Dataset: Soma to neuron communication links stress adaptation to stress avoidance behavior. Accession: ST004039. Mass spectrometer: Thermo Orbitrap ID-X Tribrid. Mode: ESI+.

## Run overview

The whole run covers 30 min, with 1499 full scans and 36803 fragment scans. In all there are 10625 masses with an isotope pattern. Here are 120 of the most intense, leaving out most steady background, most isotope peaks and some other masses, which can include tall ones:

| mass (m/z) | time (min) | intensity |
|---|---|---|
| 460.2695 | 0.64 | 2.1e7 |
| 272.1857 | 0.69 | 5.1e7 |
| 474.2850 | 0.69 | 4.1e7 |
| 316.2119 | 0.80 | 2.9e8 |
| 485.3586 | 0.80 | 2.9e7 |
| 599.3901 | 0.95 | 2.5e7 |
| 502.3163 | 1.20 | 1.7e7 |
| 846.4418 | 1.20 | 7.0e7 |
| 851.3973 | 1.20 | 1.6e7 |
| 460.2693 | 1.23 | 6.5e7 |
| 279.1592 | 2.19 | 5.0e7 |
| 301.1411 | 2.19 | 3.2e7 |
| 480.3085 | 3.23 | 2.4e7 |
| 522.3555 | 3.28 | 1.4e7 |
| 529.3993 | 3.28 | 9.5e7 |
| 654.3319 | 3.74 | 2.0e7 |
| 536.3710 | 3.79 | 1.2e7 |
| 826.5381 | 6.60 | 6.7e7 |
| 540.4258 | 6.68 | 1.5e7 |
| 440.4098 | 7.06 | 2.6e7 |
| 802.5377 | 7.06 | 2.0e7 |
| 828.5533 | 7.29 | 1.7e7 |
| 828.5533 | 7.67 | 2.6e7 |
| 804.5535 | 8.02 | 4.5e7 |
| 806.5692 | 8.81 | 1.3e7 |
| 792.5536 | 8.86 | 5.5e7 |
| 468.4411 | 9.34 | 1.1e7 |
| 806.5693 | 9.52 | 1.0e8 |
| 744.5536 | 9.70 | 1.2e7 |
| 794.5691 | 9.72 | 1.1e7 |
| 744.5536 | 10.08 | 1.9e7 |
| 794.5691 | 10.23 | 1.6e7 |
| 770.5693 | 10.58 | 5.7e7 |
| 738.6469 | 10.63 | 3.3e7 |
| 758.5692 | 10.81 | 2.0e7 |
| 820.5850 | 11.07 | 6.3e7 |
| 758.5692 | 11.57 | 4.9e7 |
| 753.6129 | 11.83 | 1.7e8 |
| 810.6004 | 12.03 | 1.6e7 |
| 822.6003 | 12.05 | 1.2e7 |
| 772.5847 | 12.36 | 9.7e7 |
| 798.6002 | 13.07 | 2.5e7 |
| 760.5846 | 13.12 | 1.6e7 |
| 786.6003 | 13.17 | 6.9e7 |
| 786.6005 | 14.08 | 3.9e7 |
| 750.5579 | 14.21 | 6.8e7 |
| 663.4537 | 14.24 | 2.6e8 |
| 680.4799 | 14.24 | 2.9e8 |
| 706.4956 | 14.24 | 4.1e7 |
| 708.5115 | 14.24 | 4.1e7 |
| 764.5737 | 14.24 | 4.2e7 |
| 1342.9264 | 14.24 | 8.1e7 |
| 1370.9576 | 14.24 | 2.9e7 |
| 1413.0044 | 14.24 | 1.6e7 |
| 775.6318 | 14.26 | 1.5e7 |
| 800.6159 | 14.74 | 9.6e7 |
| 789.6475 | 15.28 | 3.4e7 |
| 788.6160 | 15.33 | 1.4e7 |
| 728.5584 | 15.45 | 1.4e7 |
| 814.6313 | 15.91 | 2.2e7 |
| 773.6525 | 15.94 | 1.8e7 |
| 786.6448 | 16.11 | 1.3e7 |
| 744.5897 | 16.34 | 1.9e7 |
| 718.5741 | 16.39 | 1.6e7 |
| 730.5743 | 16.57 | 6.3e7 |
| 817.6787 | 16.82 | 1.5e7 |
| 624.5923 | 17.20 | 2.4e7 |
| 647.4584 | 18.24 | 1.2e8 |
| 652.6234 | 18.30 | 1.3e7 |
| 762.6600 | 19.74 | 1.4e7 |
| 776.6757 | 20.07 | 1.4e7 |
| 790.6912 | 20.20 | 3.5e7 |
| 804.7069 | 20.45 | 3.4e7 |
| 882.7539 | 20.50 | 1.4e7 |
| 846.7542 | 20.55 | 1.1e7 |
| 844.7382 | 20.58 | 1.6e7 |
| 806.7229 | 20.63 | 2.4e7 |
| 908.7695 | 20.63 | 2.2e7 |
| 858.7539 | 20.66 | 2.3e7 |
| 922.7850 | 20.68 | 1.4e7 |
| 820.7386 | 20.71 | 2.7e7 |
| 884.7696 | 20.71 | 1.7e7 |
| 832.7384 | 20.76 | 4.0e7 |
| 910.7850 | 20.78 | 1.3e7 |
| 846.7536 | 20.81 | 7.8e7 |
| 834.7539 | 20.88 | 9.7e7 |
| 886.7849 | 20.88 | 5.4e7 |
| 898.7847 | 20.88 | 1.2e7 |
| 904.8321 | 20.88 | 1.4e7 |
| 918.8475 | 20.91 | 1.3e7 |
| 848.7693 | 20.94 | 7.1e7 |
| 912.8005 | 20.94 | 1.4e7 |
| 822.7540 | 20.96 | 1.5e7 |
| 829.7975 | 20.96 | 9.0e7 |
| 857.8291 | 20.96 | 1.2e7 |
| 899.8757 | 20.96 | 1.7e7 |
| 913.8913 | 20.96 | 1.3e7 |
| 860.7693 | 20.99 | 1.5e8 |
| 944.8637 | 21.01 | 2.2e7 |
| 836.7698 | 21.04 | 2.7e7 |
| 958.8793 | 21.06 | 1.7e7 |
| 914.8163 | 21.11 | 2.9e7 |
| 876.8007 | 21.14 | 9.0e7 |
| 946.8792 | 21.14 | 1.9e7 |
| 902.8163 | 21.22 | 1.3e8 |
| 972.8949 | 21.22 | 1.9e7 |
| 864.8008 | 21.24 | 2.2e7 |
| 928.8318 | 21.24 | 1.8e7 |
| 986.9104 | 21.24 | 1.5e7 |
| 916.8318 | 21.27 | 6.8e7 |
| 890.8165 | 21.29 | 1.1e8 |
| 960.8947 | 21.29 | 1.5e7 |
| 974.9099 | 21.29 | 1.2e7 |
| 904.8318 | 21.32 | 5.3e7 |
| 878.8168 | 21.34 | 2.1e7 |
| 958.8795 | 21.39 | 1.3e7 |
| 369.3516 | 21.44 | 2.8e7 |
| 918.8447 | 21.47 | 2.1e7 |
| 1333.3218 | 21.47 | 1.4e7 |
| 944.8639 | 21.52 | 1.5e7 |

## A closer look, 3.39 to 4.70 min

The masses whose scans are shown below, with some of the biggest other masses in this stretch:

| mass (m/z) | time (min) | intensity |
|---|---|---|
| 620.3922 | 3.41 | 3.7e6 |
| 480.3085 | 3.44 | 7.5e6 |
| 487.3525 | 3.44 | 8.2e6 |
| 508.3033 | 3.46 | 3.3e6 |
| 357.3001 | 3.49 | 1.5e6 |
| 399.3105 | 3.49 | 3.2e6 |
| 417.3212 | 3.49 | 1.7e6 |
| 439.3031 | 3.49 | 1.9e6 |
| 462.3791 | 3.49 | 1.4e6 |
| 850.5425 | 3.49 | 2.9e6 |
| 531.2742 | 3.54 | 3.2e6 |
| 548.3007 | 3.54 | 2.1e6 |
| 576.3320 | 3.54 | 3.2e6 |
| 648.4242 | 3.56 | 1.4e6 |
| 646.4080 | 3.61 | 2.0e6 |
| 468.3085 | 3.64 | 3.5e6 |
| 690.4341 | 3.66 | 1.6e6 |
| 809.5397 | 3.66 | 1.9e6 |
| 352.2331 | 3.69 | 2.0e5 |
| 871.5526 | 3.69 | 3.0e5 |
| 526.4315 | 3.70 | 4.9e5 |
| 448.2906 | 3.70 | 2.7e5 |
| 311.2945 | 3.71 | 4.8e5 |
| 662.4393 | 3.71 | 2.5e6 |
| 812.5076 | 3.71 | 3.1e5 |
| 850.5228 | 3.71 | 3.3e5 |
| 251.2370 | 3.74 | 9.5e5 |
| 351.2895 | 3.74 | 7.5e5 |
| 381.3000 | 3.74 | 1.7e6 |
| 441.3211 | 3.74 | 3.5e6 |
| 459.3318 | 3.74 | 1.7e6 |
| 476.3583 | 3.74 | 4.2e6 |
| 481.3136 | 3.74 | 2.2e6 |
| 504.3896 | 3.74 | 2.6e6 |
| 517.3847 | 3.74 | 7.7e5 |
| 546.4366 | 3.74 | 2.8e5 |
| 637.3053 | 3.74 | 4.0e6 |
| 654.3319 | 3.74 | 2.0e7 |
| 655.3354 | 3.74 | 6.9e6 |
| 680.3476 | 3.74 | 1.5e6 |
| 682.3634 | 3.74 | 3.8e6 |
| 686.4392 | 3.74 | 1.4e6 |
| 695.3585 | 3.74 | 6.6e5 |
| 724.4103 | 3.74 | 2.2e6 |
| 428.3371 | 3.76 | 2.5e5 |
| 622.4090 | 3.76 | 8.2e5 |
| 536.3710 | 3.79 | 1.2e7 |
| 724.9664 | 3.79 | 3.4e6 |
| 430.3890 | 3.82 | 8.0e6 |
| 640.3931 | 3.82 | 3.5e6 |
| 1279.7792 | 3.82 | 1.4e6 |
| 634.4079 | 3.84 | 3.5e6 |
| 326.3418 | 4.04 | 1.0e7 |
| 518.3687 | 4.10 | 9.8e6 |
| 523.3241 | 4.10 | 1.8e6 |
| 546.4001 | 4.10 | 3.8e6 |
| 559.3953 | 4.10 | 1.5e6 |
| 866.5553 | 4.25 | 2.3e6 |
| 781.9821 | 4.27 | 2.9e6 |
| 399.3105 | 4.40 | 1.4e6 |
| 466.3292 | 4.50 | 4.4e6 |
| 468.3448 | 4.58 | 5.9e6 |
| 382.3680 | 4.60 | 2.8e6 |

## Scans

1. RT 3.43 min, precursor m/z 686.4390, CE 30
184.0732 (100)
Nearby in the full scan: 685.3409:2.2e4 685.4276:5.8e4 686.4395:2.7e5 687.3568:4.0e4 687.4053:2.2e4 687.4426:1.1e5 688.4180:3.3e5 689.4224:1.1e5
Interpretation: Likely the lipid PS 30:2 (C36H66NO10P, [M+H-H2O]+). (p = 0.75).
Assigned peaks:
  m/z 184.0732 C5H15NO4P+

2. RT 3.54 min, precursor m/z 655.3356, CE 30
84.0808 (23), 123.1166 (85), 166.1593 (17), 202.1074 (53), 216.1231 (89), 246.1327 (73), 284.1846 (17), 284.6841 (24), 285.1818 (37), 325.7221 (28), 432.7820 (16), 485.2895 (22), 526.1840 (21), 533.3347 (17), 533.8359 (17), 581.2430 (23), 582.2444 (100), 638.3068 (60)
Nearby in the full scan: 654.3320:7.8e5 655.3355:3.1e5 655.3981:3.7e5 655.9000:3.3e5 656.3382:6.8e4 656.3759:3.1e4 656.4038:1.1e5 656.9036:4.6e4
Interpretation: By mass alone: 123.1166 C9H15+, 84.0808 C5H10N+. Possible markers: 84.0808 (lysine or pipecolate immonium). Tentative formulas, best first: C37H48N2NaO7+ 0.34. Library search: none. The spectrum may be mixed.

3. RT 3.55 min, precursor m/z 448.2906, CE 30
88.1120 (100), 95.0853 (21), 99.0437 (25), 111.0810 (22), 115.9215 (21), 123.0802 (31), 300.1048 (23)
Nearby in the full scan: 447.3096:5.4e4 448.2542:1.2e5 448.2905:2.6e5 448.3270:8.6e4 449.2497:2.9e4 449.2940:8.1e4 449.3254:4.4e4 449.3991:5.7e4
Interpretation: Tentative formulas, best first: C22H42NO8+ 0.52. If C22H42NO8+: assigned ions: 123.0802 C8H11O+, 111.0810 C7H11O+, 99.0437 C5H7O2+, 95.0853 C7H11+. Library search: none.

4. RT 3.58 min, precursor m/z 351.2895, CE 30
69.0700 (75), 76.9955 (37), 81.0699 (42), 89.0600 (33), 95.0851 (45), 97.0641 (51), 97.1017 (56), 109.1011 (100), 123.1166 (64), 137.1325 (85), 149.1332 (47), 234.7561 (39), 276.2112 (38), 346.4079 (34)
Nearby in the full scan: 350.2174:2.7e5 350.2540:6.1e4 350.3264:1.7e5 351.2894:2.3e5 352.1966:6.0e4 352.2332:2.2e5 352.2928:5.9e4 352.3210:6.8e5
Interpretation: The ion is C22H39O3+. (p = 0.94).
Assigned peaks:
  m/z 149.1332 C11H17+
  m/z 137.1325 C10H17+
  m/z 123.1166 C9H15+
  m/z 109.1011 C8H13+
  m/z 97.1017 C7H13+
  m/z 97.0641 C6H9O+
  m/z 95.0851 C7H11+
  m/z 81.0699 C6H9+
  m/z 69.0700 C5H9+
Chance of each structure for C22H38O3 [M+H]+:
  CC(=O)OCC=C(C)CCC1C(C)(O)CCC2C(C)(C)CCCC21C (11%)
  other (89%)

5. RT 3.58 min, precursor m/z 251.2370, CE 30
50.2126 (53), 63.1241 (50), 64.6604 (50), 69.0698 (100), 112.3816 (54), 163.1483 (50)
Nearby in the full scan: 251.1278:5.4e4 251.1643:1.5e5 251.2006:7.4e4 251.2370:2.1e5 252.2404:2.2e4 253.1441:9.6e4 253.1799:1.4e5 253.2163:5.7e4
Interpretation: The ion is C17H31O+. A better scan would help confirm this. Much of the strong signal is not assigned to this ion. The spectrum may be mixed.

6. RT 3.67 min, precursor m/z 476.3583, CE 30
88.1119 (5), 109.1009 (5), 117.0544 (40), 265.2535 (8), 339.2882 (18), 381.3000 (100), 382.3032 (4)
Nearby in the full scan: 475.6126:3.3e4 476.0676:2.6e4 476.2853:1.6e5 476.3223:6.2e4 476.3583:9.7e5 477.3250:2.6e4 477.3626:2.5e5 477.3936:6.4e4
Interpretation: The ion is C25H50NO7+. (p = 1.00).
Assigned peaks:
  m/z 381.3000 C23H41O4+
  m/z 339.2882 C21H39O3+
  m/z 117.0544 C5H9O3+
  m/z 109.1009 C8H13+

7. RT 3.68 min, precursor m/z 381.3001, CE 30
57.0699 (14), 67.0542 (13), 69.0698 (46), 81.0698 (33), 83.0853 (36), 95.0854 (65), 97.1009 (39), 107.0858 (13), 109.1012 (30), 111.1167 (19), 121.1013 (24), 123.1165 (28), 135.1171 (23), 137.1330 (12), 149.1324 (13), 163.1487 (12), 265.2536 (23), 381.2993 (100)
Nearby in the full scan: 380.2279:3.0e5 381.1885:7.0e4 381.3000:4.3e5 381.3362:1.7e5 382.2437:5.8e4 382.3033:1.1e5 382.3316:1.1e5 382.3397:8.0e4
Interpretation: Elutes with scan 6, whose fragments include this mass, so it may be a piece formed before the scan. From this scan alone: The ion is C23H41O4+. (p = 1.00).
Assigned peaks:
  m/z 381.2993 C23H41O4+ (precursor)
  m/z 163.1487 C12H19+
  m/z 149.1324 C11H17+
  m/z 137.1330 C10H17+
  m/z 135.1171 C10H15+
  m/z 123.1165 C9H15+
  m/z 121.1013 C9H13+
  m/z 111.1167 C8H15+
  m/z 109.1012 C8H13+
  m/z 107.0858 C8H11+
  m/z 97.1009 C7H13+
  m/z 95.0854 C7H11+
  m/z 83.0853 C6H11+
  m/z 81.0698 C6H9+
  m/z 69.0698 C5H9+
  m/z 67.0542 C5H7+
  m/z 57.0699 C4H9+

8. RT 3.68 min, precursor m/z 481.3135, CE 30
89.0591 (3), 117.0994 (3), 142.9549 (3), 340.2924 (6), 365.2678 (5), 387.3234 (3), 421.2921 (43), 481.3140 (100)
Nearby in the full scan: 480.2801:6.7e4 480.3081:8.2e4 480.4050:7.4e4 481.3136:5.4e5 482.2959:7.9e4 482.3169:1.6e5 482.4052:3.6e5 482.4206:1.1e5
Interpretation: Ion C25H46NaO7+, likely [M+Na]+ of C25H46O7; structure open. (p = 0.96).
Assigned peaks:
  m/z 481.3140 C25H46NaO7+ (precursor)
  m/z 421.2921 C23H42NaO5+
  m/z 365.2678 C22H37O4+

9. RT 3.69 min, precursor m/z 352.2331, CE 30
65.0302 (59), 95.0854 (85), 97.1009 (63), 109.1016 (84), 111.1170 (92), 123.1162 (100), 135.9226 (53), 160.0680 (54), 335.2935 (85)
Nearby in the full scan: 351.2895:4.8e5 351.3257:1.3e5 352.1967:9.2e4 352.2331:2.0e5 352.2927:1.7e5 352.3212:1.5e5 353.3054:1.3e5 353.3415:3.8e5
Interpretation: The ion is C16H34NO7+. This ion alone may not settle the call. (p = 0.94).
Assigned peaks:
  m/z 123.1162 C9H15+
  m/z 111.1170 C8H15+
  m/z 109.1016 C8H13+
  m/z 97.1009 C7H13+
  m/z 95.0854 C7H11+

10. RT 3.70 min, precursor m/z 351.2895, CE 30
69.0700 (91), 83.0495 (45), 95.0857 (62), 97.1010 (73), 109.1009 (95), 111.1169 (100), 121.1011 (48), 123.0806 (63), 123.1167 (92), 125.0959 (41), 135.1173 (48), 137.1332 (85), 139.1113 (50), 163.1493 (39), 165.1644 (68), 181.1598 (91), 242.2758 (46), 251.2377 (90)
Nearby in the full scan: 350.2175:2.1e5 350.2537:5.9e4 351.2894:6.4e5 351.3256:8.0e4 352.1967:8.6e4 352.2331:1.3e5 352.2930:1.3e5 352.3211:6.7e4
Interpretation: The ion is C22H39O3+. (p = 1.00).
Assigned peaks:
  m/z 165.1644 C12H21+
  m/z 139.1113 C9H15O+
  m/z 137.1332 C10H17+
  m/z 135.1173 C10H15+
  m/z 125.0959 C8H13O+
  m/z 123.1167 C9H15+
  m/z 123.0806 C8H11O+
  m/z 121.1011 C9H13+
  m/z 111.1169 C8H15+
  m/z 109.1009 C8H13+
  m/z 97.1010 C7H13+
  m/z 95.0857 C7H11+
  m/z 83.0495 C5H7O+
  m/z 69.0700 C5H9+

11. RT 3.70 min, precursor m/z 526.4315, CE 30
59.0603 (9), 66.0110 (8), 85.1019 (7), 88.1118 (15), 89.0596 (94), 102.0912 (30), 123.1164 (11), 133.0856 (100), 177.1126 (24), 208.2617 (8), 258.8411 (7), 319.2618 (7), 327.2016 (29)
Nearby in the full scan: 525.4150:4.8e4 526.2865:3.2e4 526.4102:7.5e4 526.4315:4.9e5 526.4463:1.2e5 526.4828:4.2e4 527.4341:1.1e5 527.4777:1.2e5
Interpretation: The ion is C27H60NO8+. (p = 0.99).
Assigned peaks:
  m/z 327.2016 C14H31O8+
  m/z 123.1164 C9H15+
  m/z 85.1019 C6H13+

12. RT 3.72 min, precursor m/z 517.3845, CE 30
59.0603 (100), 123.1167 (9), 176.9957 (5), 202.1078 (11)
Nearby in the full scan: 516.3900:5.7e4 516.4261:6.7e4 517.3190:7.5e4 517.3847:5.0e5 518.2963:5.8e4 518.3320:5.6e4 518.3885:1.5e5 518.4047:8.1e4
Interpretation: The ion is C27H53N2O7+. This ion alone may not settle the call. (p = 0.91).
Assigned peaks:
  m/z 202.1078 C9H16NO4+
  m/z 123.1167 C9H15+
  m/z 59.0603 C2H7N2+

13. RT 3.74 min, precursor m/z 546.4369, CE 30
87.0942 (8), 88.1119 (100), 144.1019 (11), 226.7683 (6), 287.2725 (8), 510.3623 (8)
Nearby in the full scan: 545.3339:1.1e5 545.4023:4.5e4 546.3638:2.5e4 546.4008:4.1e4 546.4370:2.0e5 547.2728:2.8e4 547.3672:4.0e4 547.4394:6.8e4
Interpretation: Tentative formulas, best first: C30H60NO7+ 0.64. If C30H60NO7+: assigned product ions: 287.2725 C21H35+, 144.1019 C7H14NO2+, 88.1119 C5H14N+. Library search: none.

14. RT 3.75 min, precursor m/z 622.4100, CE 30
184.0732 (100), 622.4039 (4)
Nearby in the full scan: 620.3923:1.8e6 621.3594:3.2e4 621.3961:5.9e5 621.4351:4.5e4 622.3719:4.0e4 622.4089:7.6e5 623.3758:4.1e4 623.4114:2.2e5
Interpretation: Ion C31H61NO9P+, likely [M]+ of C31H61NO9P; structure open. (p = 0.93). Likely class: Glycerophospholipids.
Assigned peaks:
  m/z 622.4039 C31H61NO9P+ (precursor)
  m/z 184.0732 C5H15NO4P+

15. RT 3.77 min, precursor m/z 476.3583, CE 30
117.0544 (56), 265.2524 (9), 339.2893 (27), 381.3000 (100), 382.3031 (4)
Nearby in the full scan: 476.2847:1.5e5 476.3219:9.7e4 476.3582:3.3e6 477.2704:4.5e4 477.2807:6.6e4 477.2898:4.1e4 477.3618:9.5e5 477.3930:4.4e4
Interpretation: Appears at about the same time as scan 8, and together they fit one molecule, C25H46O7, as [M+Na]+ there and [M+NH4]+ here. So this ion is probably C25H50NO7+.
Assigned peaks:
  m/z 381.3000 C23H41O4+
  m/z 339.2893 C21H39O3+
  m/z 265.2524 C18H33O+
  m/z 117.0544 C5H9O3+
Chance of each structure for C25H46O7 [M+NH4]+:
  CCCCCCCCCCCCCCCC(CC(=O)OC(CO)COC(C)=O)OC(C)=O (9%)
  other (91%)

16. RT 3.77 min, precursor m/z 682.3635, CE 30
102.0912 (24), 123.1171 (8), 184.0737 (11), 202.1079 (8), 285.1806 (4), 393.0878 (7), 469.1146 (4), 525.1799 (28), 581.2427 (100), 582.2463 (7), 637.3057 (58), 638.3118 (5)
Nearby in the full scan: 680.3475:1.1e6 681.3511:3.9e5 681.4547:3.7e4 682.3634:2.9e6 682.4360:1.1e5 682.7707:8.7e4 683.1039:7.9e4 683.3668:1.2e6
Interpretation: Best formula C34H45F2N9O4 as [M+H]+; not identified further.
Assigned peaks:
  m/z 637.3057 C32H39F2N8O4+
  m/z 581.2427 C28H31F2N8O4+
  m/z 525.1799 C24H23F2N8O4+
  m/z 285.1806 C14H25N2O4+
  m/z 123.1171 C9H15+
  m/z 102.0912 C5H12NO+

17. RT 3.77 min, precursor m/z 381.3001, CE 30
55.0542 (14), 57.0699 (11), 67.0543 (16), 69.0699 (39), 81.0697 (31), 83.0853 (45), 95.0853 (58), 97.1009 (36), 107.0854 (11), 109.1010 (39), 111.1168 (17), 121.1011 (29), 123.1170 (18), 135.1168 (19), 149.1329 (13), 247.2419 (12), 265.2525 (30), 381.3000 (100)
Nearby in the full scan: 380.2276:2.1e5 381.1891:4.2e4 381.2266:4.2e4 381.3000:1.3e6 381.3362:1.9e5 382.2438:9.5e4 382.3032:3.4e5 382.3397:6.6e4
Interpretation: Elutes with scan 6, whose fragments include this mass, so it may be a piece formed before the scan. Without that clue: The ion is C23H41O4+. (p = 1.00). Likely class: Glycerolipids.
Assigned peaks:
  m/z 381.3000 C23H41O4+ (precursor)
  m/z 265.2525 C18H33O+
  m/z 247.2419 C18H31+
  m/z 149.1329 C11H17+
  m/z 135.1168 C10H15+
  m/z 123.1170 C9H15+
  m/z 121.1011 C9H13+
  m/z 111.1168 C8H15+
  m/z 109.1010 C8H13+
  m/z 107.0854 C8H11+
  m/z 97.1009 C7H13+
  m/z 95.0853 C7H11+
  m/z 83.0853 C6H11+
  m/z 81.0697 C6H9+
  m/z 69.0699 C5H9+
  m/z 67.0543 C5H7+
  m/z 57.0699 C4H9+
  m/z 55.0542 C4H7+

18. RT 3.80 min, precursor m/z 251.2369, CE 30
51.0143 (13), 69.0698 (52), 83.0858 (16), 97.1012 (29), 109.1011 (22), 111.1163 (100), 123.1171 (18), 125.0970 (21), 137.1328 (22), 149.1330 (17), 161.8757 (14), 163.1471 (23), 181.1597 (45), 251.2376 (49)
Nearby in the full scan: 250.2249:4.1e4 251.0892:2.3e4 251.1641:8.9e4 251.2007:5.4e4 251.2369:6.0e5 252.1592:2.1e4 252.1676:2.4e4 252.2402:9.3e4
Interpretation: The ion is C17H31O+. (p = 0.96).
Assigned peaks:
  m/z 251.2376 C17H31O+ (precursor)
  m/z 163.1471 C12H19+
  m/z 149.1330 C11H17+
  m/z 137.1328 C10H17+
  m/z 123.1171 C9H15+
  m/z 111.1163 C8H15+
  m/z 109.1011 C8H13+
  m/z 97.1012 C7H13+
  m/z 83.0858 C6H11+
  m/z 69.0698 C5H9+

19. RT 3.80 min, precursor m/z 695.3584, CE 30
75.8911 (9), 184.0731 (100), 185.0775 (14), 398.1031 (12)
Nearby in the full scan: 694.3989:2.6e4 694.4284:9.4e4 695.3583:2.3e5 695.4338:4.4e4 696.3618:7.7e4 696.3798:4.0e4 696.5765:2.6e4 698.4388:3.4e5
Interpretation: Ion formula probably C35H57N2O8P2+. This ion alone may not settle the call. (p = 0.67).
Assigned peaks:
  m/z 398.1031 C18H24O6P2+•
  m/z 184.0731 C5H15NO4P+

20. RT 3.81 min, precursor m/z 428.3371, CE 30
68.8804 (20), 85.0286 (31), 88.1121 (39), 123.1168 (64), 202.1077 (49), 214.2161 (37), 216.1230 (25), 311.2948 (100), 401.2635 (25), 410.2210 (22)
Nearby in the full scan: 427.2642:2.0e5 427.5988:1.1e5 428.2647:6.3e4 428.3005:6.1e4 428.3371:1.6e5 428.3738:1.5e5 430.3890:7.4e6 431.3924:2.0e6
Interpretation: Ion formula probably C24H46NO5+. A better scan would help confirm this. (p = 0.83) The spectrum may be mixed.
Assigned peaks:
  m/z 311.2948 C20H39O2+
  m/z 216.1230 C10H18NO4+
  m/z 214.2161 C13H28NO+
  m/z 202.1077 C9H16NO4+
  m/z 123.1168 C9H15+
  m/z 88.1121 C5H14N+
  m/z 85.0286 C4H5O2+

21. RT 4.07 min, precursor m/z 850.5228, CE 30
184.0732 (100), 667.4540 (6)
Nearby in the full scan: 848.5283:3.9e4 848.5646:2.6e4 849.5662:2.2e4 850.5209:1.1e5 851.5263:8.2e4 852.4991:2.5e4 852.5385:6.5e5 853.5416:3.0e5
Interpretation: Ion formula probably C46H77NO11P+. (p = 0.82).
Assigned peaks:
  m/z 184.0732 C5H15NO4P+

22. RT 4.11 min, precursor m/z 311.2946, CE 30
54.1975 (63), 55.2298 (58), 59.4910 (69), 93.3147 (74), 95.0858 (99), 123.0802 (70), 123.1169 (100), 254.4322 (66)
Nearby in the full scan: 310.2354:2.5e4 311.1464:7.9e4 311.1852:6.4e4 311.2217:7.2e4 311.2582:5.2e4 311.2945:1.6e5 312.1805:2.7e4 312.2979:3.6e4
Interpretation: The ion is C20H39O2+. Much of the strong signal is not assigned to this ion. The spectrum may be mixed.

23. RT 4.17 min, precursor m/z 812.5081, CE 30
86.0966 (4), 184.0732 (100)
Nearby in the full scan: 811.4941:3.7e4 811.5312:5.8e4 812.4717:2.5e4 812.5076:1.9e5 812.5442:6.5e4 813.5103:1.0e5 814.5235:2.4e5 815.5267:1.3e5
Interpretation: Ion formula probably C43H75NO11P+. This ion alone may not settle the call. (p = 0.51).
Assigned peaks:
  m/z 184.0732 C5H15NO4P+
  m/z 86.0966 C5H12N+

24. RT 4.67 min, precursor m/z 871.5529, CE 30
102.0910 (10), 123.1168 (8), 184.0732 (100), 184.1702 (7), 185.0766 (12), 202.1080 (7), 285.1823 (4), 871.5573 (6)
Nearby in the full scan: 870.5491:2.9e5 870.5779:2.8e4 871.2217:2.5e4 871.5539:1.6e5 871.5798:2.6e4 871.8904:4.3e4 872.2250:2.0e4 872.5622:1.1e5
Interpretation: Ion formula probably C46H81NO12P+. What was isolated is the M+1 isotope of that ion. (p = 0.80)

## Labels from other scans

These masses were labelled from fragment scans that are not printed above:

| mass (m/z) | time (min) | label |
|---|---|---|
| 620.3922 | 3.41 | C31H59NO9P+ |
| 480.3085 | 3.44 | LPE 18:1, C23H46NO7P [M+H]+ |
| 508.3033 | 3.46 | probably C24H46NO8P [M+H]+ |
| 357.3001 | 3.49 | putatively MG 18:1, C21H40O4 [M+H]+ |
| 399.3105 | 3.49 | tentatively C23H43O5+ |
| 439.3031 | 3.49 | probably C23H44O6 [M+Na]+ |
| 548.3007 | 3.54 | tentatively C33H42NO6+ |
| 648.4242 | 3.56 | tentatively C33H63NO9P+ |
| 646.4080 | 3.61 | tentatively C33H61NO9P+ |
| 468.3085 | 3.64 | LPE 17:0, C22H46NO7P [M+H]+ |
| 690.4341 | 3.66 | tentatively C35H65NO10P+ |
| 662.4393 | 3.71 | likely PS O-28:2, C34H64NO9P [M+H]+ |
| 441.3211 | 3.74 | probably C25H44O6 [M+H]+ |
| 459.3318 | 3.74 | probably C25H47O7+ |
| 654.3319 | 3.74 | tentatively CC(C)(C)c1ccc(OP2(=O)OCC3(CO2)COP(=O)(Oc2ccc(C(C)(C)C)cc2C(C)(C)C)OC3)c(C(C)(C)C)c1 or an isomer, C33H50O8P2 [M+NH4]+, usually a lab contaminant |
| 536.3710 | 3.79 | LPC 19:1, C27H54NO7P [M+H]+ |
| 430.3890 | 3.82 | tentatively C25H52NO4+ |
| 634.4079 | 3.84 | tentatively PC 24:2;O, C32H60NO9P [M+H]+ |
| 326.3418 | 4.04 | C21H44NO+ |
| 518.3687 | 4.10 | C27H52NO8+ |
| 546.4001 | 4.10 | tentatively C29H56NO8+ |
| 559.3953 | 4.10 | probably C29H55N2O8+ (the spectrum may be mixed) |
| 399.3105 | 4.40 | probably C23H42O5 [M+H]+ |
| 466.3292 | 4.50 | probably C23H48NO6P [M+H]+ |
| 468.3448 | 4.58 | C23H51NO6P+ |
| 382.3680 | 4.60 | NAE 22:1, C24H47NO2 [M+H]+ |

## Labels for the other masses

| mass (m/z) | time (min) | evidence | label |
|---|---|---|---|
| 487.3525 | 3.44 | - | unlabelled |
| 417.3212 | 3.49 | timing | probably [M+H]+ of the molecule that gives 439.3031 (C23H44O6) |
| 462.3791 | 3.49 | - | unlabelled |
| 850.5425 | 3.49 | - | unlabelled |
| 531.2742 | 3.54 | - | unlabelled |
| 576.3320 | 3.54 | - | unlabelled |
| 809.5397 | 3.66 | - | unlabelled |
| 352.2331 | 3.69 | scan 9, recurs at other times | probably C16H34NO7+ (perhaps background, or a peak's tail) |
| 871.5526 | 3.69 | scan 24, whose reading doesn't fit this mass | unlabelled |
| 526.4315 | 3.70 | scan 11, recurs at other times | C27H60NO8+ (perhaps background, or a peak's tail) |
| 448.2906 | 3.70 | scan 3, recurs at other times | unlabelled (perhaps background, or a peak's tail) |
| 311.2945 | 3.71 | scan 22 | probably C20H39O2+ (the spectrum may be mixed) |
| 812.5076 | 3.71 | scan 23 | tentatively C43H75NO11P+ |
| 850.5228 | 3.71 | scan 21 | tentatively C46H77NO11P+ |
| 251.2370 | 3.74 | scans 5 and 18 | probably C17H31O+ (the spectrum may be mixed) |
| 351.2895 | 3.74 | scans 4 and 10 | C22H39O3+ |
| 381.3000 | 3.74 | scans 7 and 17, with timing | C23H41O4+, probably an in-source fragment of the molecule that gives 476.3583 (C25H46O7) |
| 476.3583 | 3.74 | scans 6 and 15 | probably C25H46O7 [M+NH4]+ |
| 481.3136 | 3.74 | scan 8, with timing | probably [M+Na]+ of the molecule that gives 476.3583 (C25H46O7) |
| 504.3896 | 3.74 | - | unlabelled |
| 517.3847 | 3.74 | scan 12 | probably C27H53N2O7+ |
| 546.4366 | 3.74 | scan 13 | unlabelled |
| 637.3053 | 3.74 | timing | probably [M+H]+ of the molecule that gives 654.3319 (C33H50O8P2), usually a lab contaminant |
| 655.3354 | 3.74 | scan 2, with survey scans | probably an isotope peak of 654.3319 |
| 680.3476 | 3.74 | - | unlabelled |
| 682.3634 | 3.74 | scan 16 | probably C34H45F2N9O4 [M+H]+ |
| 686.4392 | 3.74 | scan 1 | likely PS 30:2, C36H66NO10P [M+H-H2O]+ |
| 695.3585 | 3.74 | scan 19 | tentatively C35H57N2O8P2+ |
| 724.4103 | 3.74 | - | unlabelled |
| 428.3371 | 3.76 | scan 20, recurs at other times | tentatively C24H46NO5+ (the spectrum may be mixed) (perhaps background, or a peak's tail) |
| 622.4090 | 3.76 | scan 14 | probably C31H61NO9P [M]+ |
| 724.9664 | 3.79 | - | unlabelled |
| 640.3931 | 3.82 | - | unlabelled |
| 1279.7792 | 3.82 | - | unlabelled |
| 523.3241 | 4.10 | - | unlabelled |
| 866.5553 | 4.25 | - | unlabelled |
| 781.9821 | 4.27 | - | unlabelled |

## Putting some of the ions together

- At 3.49 min, 2 masses probably come from one molecule, C23H44O6: 439.3031 [M+Na]+ and 417.3212 [M+H]+.
- At 3.74 min, 2 masses probably come from one molecule, tentatively CC(C)(C)c1ccc(OP2(=O)OCC3(CO2)COP(=O)(Oc2ccc(C(C)(C)C)cc2C(C)(C)C)OC3)c(C(C)(C)C)c1 or an isomer (C33H50O8P2), usually a lab contaminant: 654.3319 [M+NH4]+ and 637.3053 [M+H]+.
- At 3.74 min, 3 masses probably come from one molecule, C25H46O7: 476.3583 [M+NH4]+, 481.3136 [M+Na]+ and 381.3000 fragment.